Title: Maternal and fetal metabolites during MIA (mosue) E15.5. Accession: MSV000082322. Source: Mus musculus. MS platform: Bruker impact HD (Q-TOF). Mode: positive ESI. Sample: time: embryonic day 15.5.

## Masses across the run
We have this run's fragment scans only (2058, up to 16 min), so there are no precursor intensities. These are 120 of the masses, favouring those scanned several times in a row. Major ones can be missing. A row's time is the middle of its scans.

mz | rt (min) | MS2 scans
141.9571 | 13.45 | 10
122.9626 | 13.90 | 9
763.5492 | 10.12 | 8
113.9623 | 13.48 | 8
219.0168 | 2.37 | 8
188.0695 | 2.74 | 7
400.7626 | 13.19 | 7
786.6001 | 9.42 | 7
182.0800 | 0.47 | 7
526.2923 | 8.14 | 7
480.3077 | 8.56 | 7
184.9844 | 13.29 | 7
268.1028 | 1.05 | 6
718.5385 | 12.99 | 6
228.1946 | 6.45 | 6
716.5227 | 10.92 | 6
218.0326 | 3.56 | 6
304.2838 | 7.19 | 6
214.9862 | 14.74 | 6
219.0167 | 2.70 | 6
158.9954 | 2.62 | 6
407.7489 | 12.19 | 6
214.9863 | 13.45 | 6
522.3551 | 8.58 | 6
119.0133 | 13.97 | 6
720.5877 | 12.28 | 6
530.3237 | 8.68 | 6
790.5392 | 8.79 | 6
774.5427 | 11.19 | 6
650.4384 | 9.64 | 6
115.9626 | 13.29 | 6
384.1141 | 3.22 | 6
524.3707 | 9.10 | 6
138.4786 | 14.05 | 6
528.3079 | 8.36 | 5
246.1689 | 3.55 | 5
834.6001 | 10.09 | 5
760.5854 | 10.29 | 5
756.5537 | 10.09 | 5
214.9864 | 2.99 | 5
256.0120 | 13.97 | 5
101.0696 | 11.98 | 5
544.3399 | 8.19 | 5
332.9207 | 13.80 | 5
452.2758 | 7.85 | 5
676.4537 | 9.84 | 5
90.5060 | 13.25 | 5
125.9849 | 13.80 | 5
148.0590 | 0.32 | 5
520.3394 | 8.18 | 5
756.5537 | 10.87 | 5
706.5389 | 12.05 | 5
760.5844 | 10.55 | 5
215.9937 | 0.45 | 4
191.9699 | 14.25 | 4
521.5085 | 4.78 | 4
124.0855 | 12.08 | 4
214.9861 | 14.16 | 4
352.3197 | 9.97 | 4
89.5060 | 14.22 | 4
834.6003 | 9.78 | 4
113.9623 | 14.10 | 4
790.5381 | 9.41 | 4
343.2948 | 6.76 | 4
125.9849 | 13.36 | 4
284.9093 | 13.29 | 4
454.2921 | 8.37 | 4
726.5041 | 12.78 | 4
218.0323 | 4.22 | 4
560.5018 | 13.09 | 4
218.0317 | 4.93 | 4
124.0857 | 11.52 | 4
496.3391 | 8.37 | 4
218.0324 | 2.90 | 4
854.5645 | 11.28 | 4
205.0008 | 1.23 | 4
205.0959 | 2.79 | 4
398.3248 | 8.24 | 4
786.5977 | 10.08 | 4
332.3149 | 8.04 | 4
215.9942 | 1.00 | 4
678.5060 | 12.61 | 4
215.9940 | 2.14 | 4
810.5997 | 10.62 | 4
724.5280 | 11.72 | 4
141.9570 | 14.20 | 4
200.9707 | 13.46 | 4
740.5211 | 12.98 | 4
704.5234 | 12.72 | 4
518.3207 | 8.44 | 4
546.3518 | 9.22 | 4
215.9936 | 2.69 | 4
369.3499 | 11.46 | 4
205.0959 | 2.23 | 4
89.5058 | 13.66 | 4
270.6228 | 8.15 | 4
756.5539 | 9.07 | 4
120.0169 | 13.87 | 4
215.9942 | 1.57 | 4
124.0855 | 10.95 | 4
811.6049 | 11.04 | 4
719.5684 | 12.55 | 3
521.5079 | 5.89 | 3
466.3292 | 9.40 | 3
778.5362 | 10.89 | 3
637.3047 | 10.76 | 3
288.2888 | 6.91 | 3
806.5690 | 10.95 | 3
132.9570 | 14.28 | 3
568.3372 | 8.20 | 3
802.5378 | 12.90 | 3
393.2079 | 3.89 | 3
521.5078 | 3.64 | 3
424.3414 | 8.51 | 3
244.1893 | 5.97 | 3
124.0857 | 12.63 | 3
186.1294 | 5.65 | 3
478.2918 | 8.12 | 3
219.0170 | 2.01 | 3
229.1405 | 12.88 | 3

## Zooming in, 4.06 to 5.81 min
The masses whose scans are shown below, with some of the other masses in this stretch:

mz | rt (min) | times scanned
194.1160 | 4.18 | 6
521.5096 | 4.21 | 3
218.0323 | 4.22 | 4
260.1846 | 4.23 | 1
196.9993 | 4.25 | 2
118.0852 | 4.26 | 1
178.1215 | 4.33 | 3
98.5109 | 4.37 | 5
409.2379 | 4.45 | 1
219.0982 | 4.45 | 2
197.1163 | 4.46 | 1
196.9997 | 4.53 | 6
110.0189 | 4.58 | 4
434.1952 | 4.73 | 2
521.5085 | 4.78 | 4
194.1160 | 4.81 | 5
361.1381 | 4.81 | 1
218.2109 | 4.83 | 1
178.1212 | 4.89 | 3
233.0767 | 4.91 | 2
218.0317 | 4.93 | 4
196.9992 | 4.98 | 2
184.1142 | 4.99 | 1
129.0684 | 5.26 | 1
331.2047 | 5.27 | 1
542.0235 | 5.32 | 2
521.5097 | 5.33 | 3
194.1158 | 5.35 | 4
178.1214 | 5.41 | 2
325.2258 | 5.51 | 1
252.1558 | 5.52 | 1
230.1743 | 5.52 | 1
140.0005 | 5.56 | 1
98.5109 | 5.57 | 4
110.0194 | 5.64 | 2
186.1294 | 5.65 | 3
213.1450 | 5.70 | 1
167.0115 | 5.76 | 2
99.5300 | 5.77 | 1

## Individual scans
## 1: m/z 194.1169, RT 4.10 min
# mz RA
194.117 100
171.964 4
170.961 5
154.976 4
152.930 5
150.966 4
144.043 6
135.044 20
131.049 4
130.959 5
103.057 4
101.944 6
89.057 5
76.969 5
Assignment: Best ion formula, uncertain: C11H16NO2+.

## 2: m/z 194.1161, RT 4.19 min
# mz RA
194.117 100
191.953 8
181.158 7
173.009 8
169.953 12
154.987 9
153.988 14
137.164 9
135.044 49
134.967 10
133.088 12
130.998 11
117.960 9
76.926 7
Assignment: Best ion formula, uncertain: C11H16NO2+. This scan alone may not settle the call.

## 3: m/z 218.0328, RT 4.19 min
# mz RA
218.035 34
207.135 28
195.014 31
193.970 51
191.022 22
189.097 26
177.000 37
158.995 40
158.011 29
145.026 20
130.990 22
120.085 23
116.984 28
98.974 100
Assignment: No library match. Formula: undetermined. Precursor loses HCN to 191.022, C2H4O2 to 158.011.

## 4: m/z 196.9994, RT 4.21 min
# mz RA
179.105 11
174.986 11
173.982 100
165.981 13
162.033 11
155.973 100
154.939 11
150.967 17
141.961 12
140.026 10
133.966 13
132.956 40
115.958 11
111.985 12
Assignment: Reads as inorganic or metal-containing ion. Confidence 0.80.

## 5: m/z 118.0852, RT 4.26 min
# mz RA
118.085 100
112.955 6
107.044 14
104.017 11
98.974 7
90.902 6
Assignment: Best ion formula, uncertain: C5H12NO2+. This scan alone may not settle the call.

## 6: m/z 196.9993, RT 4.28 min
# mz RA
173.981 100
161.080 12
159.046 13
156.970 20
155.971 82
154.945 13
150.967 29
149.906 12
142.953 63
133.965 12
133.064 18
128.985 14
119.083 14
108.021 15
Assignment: Reads as inorganic or metal-containing ion. This scan alone may not settle the call. Confidence 0.74.

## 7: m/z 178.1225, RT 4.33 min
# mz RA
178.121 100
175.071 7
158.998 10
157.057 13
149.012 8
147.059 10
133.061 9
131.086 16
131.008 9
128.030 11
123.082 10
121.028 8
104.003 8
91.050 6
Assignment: Best ion formula, uncertain: C11H16NO+.

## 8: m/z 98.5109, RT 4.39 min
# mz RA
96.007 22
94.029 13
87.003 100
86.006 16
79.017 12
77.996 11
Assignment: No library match. Formula: undetermined.

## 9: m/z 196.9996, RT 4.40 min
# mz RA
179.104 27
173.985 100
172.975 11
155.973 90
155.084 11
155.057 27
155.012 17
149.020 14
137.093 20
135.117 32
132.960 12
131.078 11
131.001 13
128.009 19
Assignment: Reads as inorganic or metal-containing ion. This scan alone may not settle the call. Confidence 0.77.

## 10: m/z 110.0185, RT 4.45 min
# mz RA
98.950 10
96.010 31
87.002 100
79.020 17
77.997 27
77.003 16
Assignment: Reads as inorganic or metal-containing ion. This scan alone may not settle the call. Confidence 0.75.

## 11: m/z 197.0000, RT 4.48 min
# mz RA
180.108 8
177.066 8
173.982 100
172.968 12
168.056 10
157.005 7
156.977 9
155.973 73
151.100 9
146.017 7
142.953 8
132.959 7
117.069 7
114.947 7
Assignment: Reads as inorganic or metal-containing ion. Confidence 0.80.

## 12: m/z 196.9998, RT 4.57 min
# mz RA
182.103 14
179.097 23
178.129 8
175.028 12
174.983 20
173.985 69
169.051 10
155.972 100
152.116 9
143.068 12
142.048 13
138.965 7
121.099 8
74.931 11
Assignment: Reads as inorganic or metal-containing ion. This scan alone may not settle the call. Confidence 0.76.

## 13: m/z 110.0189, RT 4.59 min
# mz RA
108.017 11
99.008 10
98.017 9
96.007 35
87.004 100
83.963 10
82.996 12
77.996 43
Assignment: Reads as inorganic or metal-containing ion. Confidence 0.81.

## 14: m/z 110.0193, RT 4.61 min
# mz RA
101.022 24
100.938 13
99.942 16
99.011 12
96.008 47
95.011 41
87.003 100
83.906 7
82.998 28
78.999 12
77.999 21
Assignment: Reads as inorganic or metal-containing ion. This scan alone may not settle the call. Confidence 0.80.

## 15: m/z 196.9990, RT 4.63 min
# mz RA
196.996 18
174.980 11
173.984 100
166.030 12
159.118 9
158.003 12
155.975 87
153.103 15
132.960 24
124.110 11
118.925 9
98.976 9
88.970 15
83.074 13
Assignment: Reads as inorganic or metal-containing ion. Confidence 0.80.

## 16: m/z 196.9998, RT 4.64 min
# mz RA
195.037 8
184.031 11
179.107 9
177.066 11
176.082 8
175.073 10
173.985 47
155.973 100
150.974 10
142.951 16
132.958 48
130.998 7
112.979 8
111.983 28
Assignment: Reads as inorganic or metal-containing ion. Confidence 0.80.

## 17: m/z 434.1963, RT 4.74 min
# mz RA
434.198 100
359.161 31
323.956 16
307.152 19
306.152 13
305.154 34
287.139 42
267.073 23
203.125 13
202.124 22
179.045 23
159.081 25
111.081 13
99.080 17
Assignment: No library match. Formula: undetermined. Precursor loses C2H5NO2 to 359.161, C5H7NO3 to 305.154.

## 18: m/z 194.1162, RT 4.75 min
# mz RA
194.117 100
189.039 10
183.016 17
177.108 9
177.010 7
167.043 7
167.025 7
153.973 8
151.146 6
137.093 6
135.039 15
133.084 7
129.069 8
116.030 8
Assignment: Best ion formula, uncertain: C11H16NO2+. This scan alone may not settle the call.

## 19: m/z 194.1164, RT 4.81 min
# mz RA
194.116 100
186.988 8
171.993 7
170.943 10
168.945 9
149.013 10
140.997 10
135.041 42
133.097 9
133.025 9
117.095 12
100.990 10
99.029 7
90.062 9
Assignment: Best ion formula, uncertain: C11H16NO2+. This scan alone may not settle the call.

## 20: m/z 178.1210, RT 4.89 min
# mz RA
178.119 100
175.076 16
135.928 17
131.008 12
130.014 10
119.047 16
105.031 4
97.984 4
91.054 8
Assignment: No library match. Formula: undetermined. Precursor loses C3H9N to 119.047.

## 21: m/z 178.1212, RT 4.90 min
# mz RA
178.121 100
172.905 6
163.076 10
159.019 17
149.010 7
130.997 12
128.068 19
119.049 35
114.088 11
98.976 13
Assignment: Best ion formula, uncertain: C11H16NO+. This scan alone may not settle the call.

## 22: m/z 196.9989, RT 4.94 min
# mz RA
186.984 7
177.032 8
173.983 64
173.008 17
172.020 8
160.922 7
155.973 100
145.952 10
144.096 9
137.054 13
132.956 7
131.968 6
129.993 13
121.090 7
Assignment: Reads as inorganic or metal-containing ion. Confidence 0.80.

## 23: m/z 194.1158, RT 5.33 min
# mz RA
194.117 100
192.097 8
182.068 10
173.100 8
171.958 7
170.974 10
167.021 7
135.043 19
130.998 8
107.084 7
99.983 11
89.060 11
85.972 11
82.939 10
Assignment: Best ion formula, uncertain: C11H16NO2+. This scan alone may not settle the call.

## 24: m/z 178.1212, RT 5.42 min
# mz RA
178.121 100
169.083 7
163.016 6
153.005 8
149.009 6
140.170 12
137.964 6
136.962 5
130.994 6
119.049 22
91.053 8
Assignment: Best ion formula, uncertain: C11H16NO+. This scan alone may not settle the call.

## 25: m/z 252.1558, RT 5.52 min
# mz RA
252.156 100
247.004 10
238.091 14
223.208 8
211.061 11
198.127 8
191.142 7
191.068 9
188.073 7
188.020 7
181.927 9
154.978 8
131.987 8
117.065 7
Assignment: Ion formula C12H23NNaO3+; adduct and structure open. Another ion of the same compound would help confirm this.

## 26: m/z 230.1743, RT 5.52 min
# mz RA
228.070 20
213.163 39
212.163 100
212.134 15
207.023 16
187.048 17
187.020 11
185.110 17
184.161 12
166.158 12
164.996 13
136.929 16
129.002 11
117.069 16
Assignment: Ion formula C12H24NO3+; adduct and structure open. Some main peaks are unassigned, so the spectrum may be mixed.

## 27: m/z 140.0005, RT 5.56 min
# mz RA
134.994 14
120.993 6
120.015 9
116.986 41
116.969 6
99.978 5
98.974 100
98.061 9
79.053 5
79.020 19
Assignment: Reads as inorganic or metal-containing ion. Confidence 0.80.

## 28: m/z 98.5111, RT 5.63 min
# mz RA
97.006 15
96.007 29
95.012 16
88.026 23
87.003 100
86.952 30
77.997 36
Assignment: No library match. Formula: undetermined.

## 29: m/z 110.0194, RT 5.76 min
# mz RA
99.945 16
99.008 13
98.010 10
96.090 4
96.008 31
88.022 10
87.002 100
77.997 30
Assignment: Reads as inorganic or metal-containing ion. Confidence 0.81.

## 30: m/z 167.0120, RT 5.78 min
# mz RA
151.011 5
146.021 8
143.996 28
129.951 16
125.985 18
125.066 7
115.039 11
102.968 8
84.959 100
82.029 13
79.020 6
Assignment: Reads as inorganic or metal-containing ion. Confidence 0.80.

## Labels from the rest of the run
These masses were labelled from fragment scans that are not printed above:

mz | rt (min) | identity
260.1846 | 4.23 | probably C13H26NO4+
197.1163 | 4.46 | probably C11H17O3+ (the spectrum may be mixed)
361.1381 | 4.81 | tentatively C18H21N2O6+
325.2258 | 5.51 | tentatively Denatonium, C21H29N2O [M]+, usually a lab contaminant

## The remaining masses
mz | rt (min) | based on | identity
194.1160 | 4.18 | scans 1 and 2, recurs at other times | tentatively C11H16NO2+ (perhaps background, or a peak's tail)
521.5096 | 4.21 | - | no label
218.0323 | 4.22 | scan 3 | no label
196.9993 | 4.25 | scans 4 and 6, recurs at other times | probably an inorganic or metal-containing ion (perhaps background, or a peak's tail)
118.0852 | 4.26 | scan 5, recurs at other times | tentatively C5H12NO2+ (perhaps background, or a peak's tail)
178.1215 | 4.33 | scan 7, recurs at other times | tentatively C11H16NO+ (perhaps background, or a peak's tail)
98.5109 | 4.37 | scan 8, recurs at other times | no label (perhaps background, or a peak's tail)
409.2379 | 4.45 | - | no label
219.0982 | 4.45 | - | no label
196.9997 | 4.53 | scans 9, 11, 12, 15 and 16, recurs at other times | probably an inorganic or metal-containing ion (perhaps background, or a peak's tail)
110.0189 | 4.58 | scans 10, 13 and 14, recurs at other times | probably an inorganic or metal-containing ion (perhaps background, or a peak's tail)
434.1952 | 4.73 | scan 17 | no label
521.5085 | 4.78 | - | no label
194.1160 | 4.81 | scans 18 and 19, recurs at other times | tentatively C11H16NO2+ (perhaps background, or a peak's tail)
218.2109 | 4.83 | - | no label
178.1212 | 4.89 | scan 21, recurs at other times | tentatively C11H16NO+ (perhaps background, or a peak's tail)
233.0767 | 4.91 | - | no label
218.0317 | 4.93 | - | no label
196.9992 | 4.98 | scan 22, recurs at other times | probably an inorganic or metal-containing ion (perhaps background, or a peak's tail)
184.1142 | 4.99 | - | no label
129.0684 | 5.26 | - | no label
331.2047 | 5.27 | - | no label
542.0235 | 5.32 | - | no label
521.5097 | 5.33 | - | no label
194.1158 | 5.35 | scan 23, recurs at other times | tentatively C11H16NO2+ (perhaps background, or a peak's tail)
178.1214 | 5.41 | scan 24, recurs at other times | tentatively C11H16NO+ (perhaps background, or a peak's tail)
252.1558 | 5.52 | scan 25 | probably C12H23NNaO3+
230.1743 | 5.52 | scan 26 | probably C12H24NO3+ (the spectrum may be mixed)
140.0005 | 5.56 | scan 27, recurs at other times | probably an inorganic or metal-containing ion (perhaps background, or a peak's tail)
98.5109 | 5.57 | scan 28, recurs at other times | no label (perhaps background, or a peak's tail)
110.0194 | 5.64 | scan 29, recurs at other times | probably an inorganic or metal-containing ion (perhaps background, or a peak's tail)
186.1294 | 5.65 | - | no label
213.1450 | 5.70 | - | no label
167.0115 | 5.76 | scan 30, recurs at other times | probably an inorganic or metal-containing ion (perhaps background, or a peak's tail)
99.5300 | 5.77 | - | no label